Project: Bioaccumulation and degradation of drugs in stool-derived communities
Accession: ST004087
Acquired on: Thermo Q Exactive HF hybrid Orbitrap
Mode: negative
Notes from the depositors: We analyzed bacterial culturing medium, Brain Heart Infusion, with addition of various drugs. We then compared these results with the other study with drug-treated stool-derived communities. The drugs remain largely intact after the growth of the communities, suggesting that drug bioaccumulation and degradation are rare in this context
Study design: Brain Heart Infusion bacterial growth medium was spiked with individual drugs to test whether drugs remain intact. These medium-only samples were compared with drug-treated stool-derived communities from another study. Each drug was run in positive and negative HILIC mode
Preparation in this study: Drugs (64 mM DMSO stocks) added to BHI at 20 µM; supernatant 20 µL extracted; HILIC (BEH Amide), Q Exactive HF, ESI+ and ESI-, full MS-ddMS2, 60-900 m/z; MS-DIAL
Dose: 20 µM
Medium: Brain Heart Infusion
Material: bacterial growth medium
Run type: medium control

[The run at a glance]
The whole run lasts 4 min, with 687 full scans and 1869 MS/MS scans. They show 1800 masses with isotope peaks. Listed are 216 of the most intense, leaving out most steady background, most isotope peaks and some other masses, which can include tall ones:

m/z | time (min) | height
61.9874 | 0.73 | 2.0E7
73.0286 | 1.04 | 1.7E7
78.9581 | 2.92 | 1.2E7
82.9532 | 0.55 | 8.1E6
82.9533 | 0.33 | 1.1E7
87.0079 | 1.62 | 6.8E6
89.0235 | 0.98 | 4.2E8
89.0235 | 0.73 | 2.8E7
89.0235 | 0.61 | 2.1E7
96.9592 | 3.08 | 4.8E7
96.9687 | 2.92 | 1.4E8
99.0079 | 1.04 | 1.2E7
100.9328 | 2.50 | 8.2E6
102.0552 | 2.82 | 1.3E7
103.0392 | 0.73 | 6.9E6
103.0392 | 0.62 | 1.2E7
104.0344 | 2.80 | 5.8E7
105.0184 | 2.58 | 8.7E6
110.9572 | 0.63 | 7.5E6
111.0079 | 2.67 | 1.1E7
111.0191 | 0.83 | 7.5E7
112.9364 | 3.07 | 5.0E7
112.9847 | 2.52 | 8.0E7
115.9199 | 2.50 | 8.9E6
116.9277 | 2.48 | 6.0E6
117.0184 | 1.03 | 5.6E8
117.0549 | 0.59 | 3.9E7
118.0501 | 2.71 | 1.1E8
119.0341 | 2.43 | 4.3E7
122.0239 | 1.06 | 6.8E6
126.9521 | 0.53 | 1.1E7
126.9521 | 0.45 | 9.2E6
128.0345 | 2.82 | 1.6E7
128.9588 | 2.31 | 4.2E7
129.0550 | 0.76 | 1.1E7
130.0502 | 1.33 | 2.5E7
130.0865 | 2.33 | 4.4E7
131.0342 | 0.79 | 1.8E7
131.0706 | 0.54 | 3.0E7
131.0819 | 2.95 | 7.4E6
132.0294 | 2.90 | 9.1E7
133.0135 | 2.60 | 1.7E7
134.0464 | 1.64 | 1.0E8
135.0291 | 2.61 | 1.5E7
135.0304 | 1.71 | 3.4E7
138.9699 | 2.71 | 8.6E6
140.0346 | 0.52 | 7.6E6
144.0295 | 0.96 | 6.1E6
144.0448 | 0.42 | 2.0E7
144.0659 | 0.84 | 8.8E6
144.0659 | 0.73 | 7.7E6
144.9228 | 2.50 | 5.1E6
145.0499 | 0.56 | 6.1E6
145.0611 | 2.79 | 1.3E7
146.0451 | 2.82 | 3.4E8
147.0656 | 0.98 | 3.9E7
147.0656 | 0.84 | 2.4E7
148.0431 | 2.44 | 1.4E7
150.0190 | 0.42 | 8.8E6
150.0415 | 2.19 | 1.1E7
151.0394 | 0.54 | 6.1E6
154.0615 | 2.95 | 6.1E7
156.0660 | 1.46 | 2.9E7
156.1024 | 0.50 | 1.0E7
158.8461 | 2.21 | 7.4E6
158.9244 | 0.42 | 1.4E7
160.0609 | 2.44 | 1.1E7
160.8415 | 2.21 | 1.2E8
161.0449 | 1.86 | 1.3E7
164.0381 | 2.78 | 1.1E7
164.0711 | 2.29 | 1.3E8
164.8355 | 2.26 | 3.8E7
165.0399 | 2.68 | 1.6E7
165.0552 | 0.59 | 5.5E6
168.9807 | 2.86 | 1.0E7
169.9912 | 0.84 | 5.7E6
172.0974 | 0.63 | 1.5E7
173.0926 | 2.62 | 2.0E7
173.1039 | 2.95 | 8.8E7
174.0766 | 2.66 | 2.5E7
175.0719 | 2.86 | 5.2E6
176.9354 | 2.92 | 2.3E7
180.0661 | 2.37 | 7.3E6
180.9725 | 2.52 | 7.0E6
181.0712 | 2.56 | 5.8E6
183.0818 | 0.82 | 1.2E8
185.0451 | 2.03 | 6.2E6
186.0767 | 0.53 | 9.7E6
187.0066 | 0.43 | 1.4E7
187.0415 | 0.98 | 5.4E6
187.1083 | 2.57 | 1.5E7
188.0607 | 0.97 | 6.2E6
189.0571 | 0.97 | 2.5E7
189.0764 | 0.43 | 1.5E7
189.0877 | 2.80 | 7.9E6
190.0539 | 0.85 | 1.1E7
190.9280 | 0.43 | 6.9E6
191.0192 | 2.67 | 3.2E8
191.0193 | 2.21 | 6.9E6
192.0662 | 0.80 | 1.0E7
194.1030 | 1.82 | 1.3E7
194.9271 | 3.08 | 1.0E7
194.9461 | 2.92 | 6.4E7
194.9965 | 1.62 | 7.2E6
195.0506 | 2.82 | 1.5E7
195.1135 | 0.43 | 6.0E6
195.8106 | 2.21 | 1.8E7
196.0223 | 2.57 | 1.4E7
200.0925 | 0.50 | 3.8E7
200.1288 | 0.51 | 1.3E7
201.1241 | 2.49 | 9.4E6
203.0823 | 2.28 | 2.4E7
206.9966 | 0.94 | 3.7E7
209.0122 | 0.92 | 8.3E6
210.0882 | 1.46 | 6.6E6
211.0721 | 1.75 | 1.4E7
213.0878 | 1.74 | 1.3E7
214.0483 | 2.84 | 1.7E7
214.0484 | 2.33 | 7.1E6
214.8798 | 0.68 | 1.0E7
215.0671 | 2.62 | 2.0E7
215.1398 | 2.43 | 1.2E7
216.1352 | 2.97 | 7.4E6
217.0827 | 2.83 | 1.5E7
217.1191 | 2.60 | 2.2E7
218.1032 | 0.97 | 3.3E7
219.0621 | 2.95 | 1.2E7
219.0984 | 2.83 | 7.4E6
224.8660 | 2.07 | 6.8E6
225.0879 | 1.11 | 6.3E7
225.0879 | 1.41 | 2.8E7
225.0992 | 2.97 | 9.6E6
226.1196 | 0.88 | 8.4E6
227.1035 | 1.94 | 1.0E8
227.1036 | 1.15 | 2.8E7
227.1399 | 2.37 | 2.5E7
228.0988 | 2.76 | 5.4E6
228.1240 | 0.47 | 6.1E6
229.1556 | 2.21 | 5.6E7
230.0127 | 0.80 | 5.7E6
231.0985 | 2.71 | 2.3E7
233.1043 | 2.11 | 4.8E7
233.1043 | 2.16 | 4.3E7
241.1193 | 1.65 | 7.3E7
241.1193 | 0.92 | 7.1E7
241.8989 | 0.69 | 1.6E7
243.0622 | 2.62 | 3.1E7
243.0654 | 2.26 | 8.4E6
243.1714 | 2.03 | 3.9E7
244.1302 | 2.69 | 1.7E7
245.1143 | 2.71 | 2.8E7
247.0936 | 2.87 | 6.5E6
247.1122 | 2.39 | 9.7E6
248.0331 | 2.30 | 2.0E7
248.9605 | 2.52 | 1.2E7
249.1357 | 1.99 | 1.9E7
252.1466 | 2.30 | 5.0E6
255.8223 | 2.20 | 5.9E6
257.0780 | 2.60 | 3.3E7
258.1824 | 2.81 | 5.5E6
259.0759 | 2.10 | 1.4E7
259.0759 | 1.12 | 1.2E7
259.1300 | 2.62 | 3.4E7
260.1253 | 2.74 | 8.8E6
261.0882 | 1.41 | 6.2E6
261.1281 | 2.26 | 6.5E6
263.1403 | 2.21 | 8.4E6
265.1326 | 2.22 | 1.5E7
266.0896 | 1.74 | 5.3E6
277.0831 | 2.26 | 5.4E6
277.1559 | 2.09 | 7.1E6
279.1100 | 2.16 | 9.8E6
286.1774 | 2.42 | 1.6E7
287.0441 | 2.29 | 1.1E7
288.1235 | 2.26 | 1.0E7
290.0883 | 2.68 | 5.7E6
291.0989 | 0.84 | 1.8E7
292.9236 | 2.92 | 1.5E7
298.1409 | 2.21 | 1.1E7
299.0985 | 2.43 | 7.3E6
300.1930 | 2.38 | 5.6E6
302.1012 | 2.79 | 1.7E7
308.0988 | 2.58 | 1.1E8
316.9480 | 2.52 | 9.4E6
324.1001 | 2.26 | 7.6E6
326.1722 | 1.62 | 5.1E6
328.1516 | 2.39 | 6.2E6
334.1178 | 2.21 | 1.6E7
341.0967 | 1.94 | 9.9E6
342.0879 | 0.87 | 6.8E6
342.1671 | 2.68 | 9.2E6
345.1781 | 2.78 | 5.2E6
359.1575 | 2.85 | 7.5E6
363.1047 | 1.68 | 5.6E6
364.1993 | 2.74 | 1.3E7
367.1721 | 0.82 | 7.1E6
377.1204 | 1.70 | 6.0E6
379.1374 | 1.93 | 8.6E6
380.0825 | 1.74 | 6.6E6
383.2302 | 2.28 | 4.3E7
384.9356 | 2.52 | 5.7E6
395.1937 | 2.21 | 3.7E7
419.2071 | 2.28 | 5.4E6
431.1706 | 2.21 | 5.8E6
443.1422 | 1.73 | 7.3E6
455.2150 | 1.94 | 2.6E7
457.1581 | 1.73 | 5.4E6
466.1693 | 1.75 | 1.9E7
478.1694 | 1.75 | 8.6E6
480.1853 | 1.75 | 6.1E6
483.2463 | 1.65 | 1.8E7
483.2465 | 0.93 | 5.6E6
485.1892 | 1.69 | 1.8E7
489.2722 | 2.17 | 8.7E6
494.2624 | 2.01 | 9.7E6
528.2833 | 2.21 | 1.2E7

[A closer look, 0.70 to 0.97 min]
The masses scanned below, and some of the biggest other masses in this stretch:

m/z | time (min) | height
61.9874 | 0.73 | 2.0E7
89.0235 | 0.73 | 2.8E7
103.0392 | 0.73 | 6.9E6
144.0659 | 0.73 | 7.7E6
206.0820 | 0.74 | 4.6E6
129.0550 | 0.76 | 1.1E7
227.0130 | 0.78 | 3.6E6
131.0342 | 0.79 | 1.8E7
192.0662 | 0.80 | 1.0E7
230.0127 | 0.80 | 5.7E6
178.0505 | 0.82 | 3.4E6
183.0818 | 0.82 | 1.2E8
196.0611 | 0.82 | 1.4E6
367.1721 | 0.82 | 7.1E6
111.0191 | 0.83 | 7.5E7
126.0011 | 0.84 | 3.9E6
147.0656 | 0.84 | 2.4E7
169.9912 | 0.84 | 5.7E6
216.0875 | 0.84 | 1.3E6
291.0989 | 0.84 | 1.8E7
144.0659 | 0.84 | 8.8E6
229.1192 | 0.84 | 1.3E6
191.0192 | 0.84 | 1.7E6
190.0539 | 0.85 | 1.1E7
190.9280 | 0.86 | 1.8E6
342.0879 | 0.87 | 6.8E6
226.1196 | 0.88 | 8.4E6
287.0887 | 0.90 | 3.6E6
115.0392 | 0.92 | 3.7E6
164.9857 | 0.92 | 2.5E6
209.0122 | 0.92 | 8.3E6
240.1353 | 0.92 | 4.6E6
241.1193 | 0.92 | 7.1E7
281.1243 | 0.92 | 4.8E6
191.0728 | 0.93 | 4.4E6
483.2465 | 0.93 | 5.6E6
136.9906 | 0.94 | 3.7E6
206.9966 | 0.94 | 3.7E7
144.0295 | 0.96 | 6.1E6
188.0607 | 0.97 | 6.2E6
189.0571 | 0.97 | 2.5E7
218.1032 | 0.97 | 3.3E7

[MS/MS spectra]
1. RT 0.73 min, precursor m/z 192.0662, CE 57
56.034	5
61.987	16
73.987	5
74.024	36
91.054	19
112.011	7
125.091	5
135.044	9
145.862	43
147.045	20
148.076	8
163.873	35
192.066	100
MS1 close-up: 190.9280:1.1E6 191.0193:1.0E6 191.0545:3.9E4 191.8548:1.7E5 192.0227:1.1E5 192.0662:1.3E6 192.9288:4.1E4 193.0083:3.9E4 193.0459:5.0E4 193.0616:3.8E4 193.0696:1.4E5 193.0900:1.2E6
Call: Composition C10H10NO3-; not identified further. Confidence 0.99. Likely class: Carboxylic acids and derivatives.
Annotated peaks: 192.066 precursor; 148.076 C9H10NO- loss of CO2; 147.045 C9H7O2- loss of CH3NO; 135.044 C8H7O2- loss of C2H3NO; 91.054 C7H7- loss of C3H3NO3; 74.024 C2H4NO2- loss of C8H6O; 73.987 CNO3- loss of C9H10

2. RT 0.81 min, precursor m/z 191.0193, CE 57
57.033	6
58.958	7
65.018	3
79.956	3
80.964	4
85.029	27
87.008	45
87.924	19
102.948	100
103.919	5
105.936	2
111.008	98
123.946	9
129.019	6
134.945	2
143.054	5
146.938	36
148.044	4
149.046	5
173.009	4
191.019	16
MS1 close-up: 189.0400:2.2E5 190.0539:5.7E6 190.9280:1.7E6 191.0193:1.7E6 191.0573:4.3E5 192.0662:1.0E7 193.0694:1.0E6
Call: C6H8O7, seen as [M-H]-; assigned to Citric acid, O=C(O)CC(O)(CC(=O)O)C(=O)O. Confidence 0.93. Likely class: Carboxylic acids and derivatives. The spectrum may be mixed.
Candidates for C6H8O7 [M-H]-, with the chance of each: 0.93 Citric acid, O=C(O)CC(O)(CC(=O)O)C(=O)O; 0.07 none of these
Annotated peaks: 191.019 precursor; 129.019 C5H5O4- loss of CH2O3; 111.008 C5H3O3- loss of CH4O4; 87.008 C3H3O3- loss of C3H4O4; 85.029 C4H5O2- loss of C2H2O5; 57.033 C3H5O- loss of C3H2O6

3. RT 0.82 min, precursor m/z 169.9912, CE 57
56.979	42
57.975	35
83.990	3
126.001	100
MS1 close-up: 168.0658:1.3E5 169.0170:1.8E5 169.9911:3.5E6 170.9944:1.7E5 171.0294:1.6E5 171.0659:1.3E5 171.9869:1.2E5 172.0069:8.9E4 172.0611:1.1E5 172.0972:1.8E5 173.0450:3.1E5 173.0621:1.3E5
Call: C6H4NO3S-; most likely C6H5NO3S as [M-H]-. No structure assigned. Confidence 0.99.
Candidates for C6H5NO3S [M-H]-, with the chance of each: 0.23 2-acetyl-1,3-thiazole-4-carboxylic acid, CC(=O)c1nc(C(=O)O)cs1; 0.04 5-acetyl-1,3-thiazole-2-carboxylic acid, CC(=O)c1cnc(C(=O)O)s1; 0.03 2-acetyl-1,3-thiazole-5-carboxylic acid, CC(=O)c1ncc(C(=O)O)s1; 0.70 none of these
Annotated peaks: 126.001 C5H4NOS- loss of CO2; 57.975 CNS- loss of C5H4O3; 56.979 C2HS- loss of C4H3NO3

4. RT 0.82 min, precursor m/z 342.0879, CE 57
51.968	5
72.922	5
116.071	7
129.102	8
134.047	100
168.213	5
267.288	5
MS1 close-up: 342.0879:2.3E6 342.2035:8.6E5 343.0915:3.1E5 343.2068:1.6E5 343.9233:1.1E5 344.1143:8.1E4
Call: Composition C12H16N5O5S-; not identified further. This scan alone may not settle the call. Confidence 0.97.
Candidates for C11H15N5O3S [M+HCOO]-, with the chance of each: 0.20 5'-methylthioadenosine, CSCC1OC(n2cnc3c(N)ncnc32)C(O)C1O; 0.80 none of these
Annotated peaks: 129.102 C6H13N2O-; 116.071 C5H10NO2-

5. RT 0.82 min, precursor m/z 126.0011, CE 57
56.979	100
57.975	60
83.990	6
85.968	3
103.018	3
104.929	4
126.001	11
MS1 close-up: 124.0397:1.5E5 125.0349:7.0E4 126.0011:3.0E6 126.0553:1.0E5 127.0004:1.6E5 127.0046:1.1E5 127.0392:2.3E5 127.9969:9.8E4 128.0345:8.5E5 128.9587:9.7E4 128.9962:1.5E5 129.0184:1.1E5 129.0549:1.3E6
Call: Comes out with scan 3, whose fragments include this mass, so it may be a piece broken off in the ion source. From this scan alone: Tentative composition C5H4NOS-. Confidence 0.81.
Annotated peaks: 126.001 precursor; 83.990 C3H2NS- loss of C2H2O; 57.975 CNS- loss of C4H4O; 56.979 C2HS- loss of C3H3NO

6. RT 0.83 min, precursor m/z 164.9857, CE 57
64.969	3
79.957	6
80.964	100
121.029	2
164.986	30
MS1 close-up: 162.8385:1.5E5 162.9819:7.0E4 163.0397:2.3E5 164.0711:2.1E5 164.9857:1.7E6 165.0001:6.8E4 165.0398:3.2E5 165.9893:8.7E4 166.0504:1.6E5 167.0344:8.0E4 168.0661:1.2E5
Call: C4H5O5S-; most likely C4H6O5S as [M-H]-. No structure assigned. Confidence 0.99.
Candidates for C4H6O5S [M-H]-, with the chance of each: 0.20 5-oxooxolane-3-sulfonic acid, O=C1CC(S(=O)(=O)O)CO1; 0.10 5-oxooxolane-2-sulfonic acid, O=C1CCC(S(=O)(=O)O)O1; 0.04 2-oxooxolane-3-sulfonic acid, O=C1OCCC1S(=O)(=O)O; 0.66 none of these
Annotated peaks: 164.986 precursor; 80.964 HO3S- loss of C4H4O2

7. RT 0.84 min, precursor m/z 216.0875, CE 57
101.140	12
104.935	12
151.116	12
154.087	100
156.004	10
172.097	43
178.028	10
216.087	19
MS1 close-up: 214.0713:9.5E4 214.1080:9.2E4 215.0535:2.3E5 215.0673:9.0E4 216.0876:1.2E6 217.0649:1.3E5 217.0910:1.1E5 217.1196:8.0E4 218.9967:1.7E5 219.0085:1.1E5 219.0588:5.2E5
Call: Composition C9H14NO5-; not identified further. Confidence 0.97.
Annotated peaks: 216.087 precursor; 172.097 C8H14NO3- loss of CO2; 154.087 C8H12NO2- loss of CH2O3

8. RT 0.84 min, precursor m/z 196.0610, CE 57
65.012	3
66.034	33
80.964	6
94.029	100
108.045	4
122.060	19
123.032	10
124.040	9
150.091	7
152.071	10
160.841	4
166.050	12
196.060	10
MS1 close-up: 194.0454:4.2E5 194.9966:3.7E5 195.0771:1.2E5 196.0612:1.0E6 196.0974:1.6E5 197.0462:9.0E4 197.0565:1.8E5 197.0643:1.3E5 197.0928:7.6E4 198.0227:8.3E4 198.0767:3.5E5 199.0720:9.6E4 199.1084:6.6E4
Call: Composition C9H10NO4-; not identified further. Confidence 0.99.
Annotated peaks: 196.060 precursor; 166.050 C8H8NO3- loss of CH2O; 152.071 C8H10NO2- loss of CO2; 124.040 C6H6NO2- loss of C3H4O2; 122.060 C7H8NO- loss of C2H2O3; 94.029 C5H4NO- loss of C4H6O3; 66.034 C4H4N- loss of C5H6O4

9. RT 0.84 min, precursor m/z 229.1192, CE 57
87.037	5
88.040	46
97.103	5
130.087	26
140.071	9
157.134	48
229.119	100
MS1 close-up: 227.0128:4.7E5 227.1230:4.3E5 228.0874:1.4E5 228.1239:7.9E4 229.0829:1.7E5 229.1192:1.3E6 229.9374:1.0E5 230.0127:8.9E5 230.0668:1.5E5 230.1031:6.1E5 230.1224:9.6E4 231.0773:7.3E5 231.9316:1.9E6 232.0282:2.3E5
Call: C10H17N2O4-; most likely C10H18N2O4 as [M-H]-. No structure assigned. Confidence 1.00. Likely class: Carboxylic acids and derivatives.
Annotated peaks: 229.119 precursor; 157.134 C8H17N2O- loss of C2O3; 140.071 C7H10NO2- loss of C3H7NO2; 130.087 C6H12NO2- loss of C4H5NO2; 88.040 C3H6NO2- loss of C7H11NO2

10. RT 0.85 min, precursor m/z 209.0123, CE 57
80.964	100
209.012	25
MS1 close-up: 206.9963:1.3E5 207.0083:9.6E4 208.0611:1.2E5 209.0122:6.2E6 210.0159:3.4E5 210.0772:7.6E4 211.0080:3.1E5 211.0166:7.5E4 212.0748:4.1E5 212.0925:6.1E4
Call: C6H9O6S-; most likely C6H10O6S as [M-H]-. No structure assigned. Confidence 1.00.
Annotated peaks: 209.012 precursor; 80.964 HO3S- loss of C6H8O3

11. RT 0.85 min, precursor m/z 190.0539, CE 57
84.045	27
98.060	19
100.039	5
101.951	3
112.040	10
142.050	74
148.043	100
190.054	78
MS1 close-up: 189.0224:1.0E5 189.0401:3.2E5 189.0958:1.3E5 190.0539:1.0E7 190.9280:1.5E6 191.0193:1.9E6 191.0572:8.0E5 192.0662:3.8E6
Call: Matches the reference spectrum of N-acetyl-dl-methionine. Formula C7H13NO3S, ion [M-H]-, structure CSCCC(N=C(C)O)C(=O)O. Class: Organic acids and derivatives > Carboxylic acids and derivatives.
Annotated peaks: 190.054 precursor; 148.043 C5H10NO2S- loss of C2H2O; 142.050 C6H8NO3- loss of CH4S; 112.040 C5H6NO2- loss of C2H6OS; 100.039 C4H6NO2- loss of C3H6OS; 98.060 C5H8NO- loss of C2H4O2S; 84.045 C4H6NO- loss of C3H6O2S

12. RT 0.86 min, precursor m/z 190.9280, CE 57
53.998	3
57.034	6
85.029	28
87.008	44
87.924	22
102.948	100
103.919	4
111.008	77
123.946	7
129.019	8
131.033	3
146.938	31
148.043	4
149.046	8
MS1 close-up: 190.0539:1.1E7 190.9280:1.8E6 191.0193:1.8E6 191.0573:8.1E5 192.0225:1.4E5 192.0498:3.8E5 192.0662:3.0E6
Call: Likely inorganic or metal-containing ion. Confidence 0.80. The spectrum may be mixed.

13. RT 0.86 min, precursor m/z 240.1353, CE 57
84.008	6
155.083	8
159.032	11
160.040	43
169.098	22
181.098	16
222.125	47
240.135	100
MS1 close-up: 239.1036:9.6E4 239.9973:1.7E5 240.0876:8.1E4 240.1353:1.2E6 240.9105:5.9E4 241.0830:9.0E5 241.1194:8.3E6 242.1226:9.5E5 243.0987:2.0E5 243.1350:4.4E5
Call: Tentatively CC(C)CC1NC(=O)C(CCC(N)=O)NC1=O or a related isomer (C11H19N3O3, [M-H]-). Confidence 0.57. Likely class: Carboxylic acids and derivatives.
Annotated peaks: 240.135 precursor; 222.125 C11H16N3O2- loss of H2O; 181.098 C9H13N2O2- loss of C2H5NO; 169.098 C8H13N2O2- loss of C3H5NO; 84.008 C3H2NO2- loss of C8H16N2O

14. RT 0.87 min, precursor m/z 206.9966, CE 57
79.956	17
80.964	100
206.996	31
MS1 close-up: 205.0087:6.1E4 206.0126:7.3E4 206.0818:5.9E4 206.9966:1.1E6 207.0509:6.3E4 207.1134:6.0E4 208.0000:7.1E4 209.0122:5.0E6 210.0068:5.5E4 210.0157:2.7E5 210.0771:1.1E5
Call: Tentative composition C6H7O6S-. Confidence 0.89.
Candidates for C6H8O6S [M-H]-, with the chance of each: 0.27 furaneol sulfate, CC1=C(OS(=O)(=O)O)C(=O)C(C)O1; 0.07 2-(2,5-dioxooxolan-3-yl)ethanesulfonic acid, O=C1CC(CCS(=O)(=O)O)C(=O)O1; 0.06 2,7-dioxooxepane-4-sulfonic acid, O=C1CCC(S(=O)(=O)O)CC(=O)O1; 0.60 none of these
Annotated peaks: 206.996 precursor; 80.964 HO3S- loss of C6H6O3

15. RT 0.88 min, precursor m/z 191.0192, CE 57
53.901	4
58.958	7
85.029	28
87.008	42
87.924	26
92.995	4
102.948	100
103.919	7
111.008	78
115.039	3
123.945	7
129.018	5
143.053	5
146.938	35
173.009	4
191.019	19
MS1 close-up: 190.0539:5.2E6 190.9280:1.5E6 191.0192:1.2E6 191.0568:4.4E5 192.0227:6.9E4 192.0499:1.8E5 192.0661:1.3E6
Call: C6H8O7, seen as [M-H]-; assigned to Citric acid, O=C(O)CC(O)(CC(=O)O)C(=O)O. The spectrum may be mixed.

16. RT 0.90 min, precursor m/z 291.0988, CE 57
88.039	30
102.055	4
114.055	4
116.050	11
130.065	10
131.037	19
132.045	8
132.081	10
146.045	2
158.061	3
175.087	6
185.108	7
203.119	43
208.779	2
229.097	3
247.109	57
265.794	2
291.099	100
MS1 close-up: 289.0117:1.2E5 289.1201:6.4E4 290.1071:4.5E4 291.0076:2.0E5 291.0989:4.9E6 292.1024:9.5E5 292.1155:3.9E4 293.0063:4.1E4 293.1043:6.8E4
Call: Tentative composition C14H15N2O5-. Confidence 0.56.
Annotated peaks: 291.099 precursor; 247.109 C13H15N2O3- loss of CO2; 229.097 C13H13N2O2- loss of CH2O3; 203.119 C12H15N2O- loss of C2O4; 185.108 C12H13N2- loss of C2H2O5; 175.087 C10H11N2O- loss of C4H4O4; 158.061 C10H8NO- loss of C4H7NO4; 132.081 C9H10N- loss of C5H5NO5; 132.045 C8H6NO- loss of C6H9NO4; 130.065 C9H8N- loss of C5H7NO5; 116.050 C8H6N- loss of C6H9NO5; 114.055 C5H8NO2- loss of C9H7NO3; 102.055 C4H8NO2- loss of C10H7NO3; 88.039 C3H6NO2-

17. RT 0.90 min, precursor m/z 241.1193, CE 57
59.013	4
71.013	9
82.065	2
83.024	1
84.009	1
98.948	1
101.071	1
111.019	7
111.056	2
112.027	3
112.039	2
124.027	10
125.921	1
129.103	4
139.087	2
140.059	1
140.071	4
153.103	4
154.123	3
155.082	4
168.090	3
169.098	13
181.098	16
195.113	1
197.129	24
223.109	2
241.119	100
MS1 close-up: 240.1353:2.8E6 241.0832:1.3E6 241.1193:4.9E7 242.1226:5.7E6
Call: Composition C11H17N2O4-; not identified further. Confidence 1.00.
Annotated peaks: 241.119 precursor; 223.109 C11H15N2O3- loss of H2O; 197.129 C10H17N2O2- loss of CO2; 195.113 C10H15N2O2- loss of CH2O2; 181.098 C9H13N2O2- loss of C2H4O2; 169.098 C8H13N2O2- loss of C3H4O2; 155.082 C7H11N2O2- loss of C4H6O2; 154.123 C9H16NO- loss of C2HNO3; 153.103 C8H13N2O- loss of C3H4O3; 140.071 C7H10NO2- loss of C4H7NO2; 139.087 C7H11N2O- loss of C4H6O3; 129.103 C6H13N2O- loss of C5H4O3; 112.039 C5H6NO2- loss of C6H11NO2; 111.056 C5H7N2O- loss of C6H10O3; 111.019 C4H3N2O2- loss of C7H14O2; 101.071 C4H9N2O- loss of C7H8O3; 84.009 C3H2NO2- loss of C8H15NO2; 83.024 C3H3N2O- loss of C8H14O3; 82.065 C5H8N- loss of C6H9NO4; 71.013 C3H3O2- loss of C8H14N2O2; 59.013 C2H3O2- loss of C9H14N2O2

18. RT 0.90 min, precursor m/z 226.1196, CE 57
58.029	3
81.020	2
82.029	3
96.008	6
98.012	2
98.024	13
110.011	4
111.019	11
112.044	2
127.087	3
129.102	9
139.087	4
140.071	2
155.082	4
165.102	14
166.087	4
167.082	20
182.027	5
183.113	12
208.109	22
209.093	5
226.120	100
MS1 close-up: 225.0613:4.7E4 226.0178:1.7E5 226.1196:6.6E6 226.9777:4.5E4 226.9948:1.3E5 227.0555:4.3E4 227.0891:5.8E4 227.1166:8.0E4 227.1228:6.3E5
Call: C10H16N3O3-; most likely C10H17N3O3 as [M-H]-. No structure assigned. Confidence 0.98. Likely class: Carboxylic acids and derivatives.
Candidates for C10H17N3O3 [M-H]-, with the chance of each: 0.44 CC(C)CC1NC(=O)C(CC(N)=O)NC1=O; 0.21 Cordycedipeptide A, CCC(C)C1NC(=O)C(CC(N)=O)NC1=O; 0.35 none of these
Annotated peaks: 226.120 precursor; 209.093 C10H13N2O3- loss of NH3; 208.109 C10H14N3O2- loss of H2O; 183.113 C9H15N2O2- loss of HNCO; 167.082 C8H11N2O2- loss of C2H5NO; 166.087 C9H12NO2- loss of CH4N2O; 165.102 C9H13N2O- loss of CH3NO2; 155.082 C7H11N2O2- loss of C3H5NO; 140.071 C7H10NO2- loss of C3H6N2O; 139.087 C7H11N2O- loss of C3H5NO2; 129.102 C6H13N2O- loss of C4H3NO2; 127.087 C6H11N2O- loss of C4H5NO2; 111.019 C4H3N2O2- loss of C6H13NO; 98.024 C4H4NO2- loss of C6H12N2O; 96.008 C4H2NO2- loss of C6H14N2O; 82.029 C4H4NO- loss of C6H12N2O2; 58.029 C2H4NO- loss of C8H12N2O2

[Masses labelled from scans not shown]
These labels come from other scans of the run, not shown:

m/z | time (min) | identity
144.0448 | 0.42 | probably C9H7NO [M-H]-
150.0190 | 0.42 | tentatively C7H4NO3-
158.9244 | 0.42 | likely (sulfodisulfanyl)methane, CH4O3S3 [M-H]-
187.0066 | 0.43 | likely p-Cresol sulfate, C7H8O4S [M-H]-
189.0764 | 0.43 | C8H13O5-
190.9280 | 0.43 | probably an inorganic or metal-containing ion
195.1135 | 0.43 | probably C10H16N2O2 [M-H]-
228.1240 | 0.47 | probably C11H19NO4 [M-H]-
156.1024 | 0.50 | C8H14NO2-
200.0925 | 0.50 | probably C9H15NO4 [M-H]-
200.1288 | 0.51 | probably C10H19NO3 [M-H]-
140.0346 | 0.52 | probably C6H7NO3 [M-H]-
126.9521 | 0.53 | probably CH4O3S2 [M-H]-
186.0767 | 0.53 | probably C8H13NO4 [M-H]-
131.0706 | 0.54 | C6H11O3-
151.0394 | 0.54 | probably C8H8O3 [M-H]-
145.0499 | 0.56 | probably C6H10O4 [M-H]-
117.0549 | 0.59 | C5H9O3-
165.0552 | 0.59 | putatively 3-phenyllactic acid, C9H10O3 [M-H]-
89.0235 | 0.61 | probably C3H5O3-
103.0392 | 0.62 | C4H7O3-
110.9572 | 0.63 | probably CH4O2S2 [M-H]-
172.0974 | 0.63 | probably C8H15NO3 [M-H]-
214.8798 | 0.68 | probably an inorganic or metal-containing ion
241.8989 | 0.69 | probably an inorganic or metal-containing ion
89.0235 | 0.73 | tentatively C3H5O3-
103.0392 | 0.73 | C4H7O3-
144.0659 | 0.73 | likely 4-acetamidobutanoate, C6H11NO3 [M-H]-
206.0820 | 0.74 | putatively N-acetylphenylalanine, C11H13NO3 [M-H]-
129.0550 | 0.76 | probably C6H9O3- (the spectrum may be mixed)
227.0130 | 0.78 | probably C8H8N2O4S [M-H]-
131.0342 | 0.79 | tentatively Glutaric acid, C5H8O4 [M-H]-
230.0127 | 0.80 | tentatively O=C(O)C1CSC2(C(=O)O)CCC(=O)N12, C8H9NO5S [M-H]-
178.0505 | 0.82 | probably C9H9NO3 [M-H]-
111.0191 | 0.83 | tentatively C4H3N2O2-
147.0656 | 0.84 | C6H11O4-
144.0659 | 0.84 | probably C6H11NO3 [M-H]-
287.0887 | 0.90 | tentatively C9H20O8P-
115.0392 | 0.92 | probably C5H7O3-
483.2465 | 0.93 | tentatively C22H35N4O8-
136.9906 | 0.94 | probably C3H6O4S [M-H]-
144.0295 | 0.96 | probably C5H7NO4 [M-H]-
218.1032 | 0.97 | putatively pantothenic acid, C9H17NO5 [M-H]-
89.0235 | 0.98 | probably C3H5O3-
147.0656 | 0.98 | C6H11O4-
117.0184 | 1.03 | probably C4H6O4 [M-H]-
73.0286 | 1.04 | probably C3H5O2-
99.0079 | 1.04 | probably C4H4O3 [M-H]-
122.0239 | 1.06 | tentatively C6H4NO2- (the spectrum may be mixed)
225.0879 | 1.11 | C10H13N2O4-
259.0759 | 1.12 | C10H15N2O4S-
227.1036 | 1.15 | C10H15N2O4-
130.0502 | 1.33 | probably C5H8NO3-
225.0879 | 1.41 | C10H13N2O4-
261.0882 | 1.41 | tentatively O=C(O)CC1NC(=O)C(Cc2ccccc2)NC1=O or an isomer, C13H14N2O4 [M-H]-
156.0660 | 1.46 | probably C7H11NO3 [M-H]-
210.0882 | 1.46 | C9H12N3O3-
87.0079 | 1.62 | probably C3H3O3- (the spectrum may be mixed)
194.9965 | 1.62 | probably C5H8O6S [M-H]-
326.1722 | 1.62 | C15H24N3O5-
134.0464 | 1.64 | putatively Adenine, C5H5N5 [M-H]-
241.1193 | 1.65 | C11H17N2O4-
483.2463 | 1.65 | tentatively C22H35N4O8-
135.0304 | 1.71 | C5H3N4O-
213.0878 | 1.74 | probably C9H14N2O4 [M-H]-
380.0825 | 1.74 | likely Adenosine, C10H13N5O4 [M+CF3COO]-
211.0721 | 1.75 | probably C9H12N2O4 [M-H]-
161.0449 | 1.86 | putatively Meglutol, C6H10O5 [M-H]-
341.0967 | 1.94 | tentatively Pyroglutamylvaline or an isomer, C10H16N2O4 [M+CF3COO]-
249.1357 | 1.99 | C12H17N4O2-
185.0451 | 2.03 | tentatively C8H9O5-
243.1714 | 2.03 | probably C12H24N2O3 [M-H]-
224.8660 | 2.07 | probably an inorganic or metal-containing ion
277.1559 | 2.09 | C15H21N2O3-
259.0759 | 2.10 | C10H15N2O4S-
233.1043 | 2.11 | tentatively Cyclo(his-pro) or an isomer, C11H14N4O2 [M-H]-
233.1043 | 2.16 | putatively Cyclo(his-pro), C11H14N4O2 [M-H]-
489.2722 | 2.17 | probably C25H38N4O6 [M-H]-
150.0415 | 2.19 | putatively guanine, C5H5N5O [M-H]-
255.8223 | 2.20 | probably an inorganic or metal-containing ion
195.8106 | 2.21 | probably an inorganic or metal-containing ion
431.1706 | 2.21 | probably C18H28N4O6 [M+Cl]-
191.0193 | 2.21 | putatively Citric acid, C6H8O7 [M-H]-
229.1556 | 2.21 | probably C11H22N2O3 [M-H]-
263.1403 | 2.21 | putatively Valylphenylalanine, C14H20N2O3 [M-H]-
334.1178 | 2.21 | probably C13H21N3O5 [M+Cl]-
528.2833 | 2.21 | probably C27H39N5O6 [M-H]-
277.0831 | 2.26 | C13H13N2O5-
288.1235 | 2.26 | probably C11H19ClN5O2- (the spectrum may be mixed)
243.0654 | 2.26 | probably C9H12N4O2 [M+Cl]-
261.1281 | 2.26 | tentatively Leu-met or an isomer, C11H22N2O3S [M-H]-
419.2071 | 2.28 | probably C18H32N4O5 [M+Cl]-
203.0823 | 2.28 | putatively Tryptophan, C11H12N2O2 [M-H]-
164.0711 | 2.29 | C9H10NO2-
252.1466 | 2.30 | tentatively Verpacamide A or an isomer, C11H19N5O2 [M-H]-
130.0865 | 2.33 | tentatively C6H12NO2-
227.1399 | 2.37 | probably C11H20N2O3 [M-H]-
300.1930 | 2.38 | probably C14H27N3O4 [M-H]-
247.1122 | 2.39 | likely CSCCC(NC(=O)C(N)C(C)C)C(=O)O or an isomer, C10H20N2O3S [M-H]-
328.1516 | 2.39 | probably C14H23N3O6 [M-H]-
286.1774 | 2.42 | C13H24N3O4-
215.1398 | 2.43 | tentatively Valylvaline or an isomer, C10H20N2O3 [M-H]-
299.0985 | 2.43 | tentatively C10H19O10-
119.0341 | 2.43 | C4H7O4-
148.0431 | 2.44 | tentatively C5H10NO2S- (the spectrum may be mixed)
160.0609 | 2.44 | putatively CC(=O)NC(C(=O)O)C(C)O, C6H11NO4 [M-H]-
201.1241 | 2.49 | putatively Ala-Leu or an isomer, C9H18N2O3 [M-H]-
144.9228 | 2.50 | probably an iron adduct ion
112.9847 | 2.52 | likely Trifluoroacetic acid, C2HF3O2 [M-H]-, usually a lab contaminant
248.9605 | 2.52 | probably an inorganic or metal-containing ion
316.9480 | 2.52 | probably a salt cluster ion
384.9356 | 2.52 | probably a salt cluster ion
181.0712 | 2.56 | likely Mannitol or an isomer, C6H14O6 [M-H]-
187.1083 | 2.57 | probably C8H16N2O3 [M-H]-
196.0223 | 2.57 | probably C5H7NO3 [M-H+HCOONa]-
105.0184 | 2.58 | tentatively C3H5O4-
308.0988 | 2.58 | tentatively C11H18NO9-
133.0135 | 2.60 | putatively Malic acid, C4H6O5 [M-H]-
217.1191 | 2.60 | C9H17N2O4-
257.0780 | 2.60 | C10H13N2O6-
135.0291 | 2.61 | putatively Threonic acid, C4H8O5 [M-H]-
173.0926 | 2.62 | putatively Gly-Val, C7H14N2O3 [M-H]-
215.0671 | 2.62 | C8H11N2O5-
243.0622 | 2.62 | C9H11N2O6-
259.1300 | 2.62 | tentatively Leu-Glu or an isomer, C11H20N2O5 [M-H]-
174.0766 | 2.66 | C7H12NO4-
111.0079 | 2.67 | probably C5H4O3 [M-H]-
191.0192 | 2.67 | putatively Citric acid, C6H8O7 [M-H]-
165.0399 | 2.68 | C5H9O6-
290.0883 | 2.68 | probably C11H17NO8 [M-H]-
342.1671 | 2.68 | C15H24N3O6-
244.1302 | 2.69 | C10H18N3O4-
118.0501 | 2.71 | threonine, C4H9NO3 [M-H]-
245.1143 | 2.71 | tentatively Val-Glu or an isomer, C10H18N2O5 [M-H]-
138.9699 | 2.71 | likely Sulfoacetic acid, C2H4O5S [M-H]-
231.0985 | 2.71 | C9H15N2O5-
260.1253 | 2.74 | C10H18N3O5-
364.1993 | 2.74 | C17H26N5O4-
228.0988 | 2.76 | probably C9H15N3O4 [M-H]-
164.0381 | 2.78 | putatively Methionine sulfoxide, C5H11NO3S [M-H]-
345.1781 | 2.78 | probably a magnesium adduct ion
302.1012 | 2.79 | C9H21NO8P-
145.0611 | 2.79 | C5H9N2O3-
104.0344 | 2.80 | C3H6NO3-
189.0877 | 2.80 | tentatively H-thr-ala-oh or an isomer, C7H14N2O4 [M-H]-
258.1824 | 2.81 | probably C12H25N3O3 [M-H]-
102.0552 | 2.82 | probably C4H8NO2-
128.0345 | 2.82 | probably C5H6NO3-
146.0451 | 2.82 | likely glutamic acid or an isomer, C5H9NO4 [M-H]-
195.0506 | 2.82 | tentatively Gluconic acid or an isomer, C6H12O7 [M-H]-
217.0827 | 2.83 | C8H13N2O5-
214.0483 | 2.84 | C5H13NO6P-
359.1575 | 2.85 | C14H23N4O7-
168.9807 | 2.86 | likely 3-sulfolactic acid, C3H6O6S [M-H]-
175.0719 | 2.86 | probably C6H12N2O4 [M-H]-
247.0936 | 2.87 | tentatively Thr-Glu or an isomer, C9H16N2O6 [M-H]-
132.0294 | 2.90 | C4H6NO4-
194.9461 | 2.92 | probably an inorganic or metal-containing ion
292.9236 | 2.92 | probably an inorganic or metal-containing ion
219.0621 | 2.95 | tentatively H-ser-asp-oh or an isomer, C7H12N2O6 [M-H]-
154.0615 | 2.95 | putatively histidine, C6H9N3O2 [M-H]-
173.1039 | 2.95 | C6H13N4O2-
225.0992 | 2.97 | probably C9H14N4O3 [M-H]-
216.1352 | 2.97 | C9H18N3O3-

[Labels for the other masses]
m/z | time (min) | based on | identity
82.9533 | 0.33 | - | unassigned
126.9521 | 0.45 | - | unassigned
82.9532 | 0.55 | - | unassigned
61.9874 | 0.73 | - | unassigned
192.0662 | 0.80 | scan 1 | C10H10NO3-
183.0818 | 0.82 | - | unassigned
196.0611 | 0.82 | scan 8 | C9H10NO4-
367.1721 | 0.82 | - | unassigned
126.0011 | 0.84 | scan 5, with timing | C5H4NOS-, probably an in-source fragment of the molecule that gives 169.9912 (C6H5NO3S)
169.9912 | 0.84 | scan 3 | probably C6H5NO3S [M-H]-
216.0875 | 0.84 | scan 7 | C9H14NO5-
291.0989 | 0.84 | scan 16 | tentatively C14H15N2O5-
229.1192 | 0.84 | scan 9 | probably C10H18N2O4 [M-H]-
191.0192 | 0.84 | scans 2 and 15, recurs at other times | Citric acid, C6H8O7 [M-H]- (the spectrum may be mixed) (perhaps background, or a peak's tail)
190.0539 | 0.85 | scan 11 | putatively N-acetyl-dl-methionine, C7H13NO3S [M-H]-
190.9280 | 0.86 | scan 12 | probably an inorganic or metal-containing ion
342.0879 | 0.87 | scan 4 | probably C12H16N5O5S-
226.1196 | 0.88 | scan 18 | probably C10H17N3O3 [M-H]-
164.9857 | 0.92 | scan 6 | probably C4H6O5S [M-H]-
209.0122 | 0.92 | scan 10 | probably C6H10O6S [M-H]-
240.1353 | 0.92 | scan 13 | tentatively CC(C)CC1NC(=O)C(CCC(N)=O)NC1=O or an isomer, C11H19N3O3 [M-H]-
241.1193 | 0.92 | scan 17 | C11H17N2O4-
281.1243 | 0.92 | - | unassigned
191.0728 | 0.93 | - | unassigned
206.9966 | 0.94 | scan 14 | tentatively C6H7O6S-
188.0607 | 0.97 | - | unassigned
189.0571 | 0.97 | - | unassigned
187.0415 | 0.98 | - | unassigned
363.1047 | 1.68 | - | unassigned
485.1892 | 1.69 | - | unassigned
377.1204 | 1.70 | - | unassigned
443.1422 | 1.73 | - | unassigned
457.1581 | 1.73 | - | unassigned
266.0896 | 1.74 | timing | probably [M-H]- of the molecule that gives 380.0825 (likely Adenosine)
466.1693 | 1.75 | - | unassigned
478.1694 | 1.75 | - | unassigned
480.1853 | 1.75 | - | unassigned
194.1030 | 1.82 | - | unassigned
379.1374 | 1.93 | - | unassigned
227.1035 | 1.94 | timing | probably [M-H]- of the molecule that gives 341.0967 (tentatively Pyroglutamylvaline or an isomer)
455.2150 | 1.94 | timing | probably [2M-H]- of the molecule that gives 341.0967 (tentatively Pyroglutamylvaline or an isomer)
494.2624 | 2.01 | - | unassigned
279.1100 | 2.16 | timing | probably [M+HCOO]- of the molecule that gives 233.1043 (putatively Cyclo(his-pro))
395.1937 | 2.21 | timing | probably [M-H]- of the molecule that gives 431.1706 (C18H28N4O6)
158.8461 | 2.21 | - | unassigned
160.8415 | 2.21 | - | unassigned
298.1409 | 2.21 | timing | probably [M-H]- of the molecule that gives 334.1178 (C13H21N3O5)
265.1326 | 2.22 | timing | probably [M+Cl]- of the molecule that gives 229.1556 (C11H22N2O3)
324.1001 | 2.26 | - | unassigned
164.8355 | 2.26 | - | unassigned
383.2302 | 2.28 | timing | probably [M-H]- of the molecule that gives 419.2071 (C18H32N4O5)
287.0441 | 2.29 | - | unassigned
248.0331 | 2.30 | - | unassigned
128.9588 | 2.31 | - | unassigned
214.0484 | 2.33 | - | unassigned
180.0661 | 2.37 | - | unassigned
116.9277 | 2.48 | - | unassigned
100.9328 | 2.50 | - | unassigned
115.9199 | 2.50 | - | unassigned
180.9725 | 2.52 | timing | probably [M-H+HCOONa]- of the molecule that gives 112.9847 (likely Trifluoroacetic acid), usually a lab contaminant
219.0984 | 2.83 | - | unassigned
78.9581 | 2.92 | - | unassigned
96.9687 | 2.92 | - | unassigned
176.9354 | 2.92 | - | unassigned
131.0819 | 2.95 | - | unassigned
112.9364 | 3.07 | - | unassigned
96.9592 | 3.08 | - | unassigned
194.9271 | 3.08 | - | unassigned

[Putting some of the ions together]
- At 0.84 min, 2 masses probably come from one molecule, C6H5NO3S: 169.9912 [M-H]- and 126.0011 fragment.
- At 1.74 min, 2 masses probably come from one molecule, likely Adenosine (C10H13N5O4): 380.0825 [M+CF3COO]- and 266.0896 [M-H]-.
- At 1.94 min, 3 masses probably come from one molecule, tentatively Pyroglutamylvaline or an isomer (C10H16N2O4): 341.0967 [M+CF3COO]-, 227.1035 [M-H]- and 455.2150 [2M-H]-.
- At 2.16 min, 2 masses probably come from one molecule, putatively Cyclo(his-pro) (C11H14N4O2): 233.1043 [M-H]- and 279.1100 [M+HCOO]-.
- At 2.21 min, 2 masses probably come from one molecule, C18H28N4O6: 431.1706 [M+Cl]- and 395.1937 [M-H]-.
- At 2.21 min, 2 masses probably come from one molecule, C11H22N2O3: 229.1556 [M-H]- and 265.1326 [M+Cl]-.
- At 2.21 min, 2 masses probably come from one molecule, C13H21N3O5: 334.1178 [M+Cl]- and 298.1409 [M-H]-.
- At 2.28 min, 2 masses probably come from one molecule, C18H32N4O5: 419.2071 [M+Cl]- and 383.2302 [M-H]-.
- At 2.52 min, 2 masses probably come from one molecule, likely Trifluoroacetic acid (C2HF3O2), usually a lab contaminant: 112.9847 [M-H]- and 180.9725 [M-H+HCOONa]-.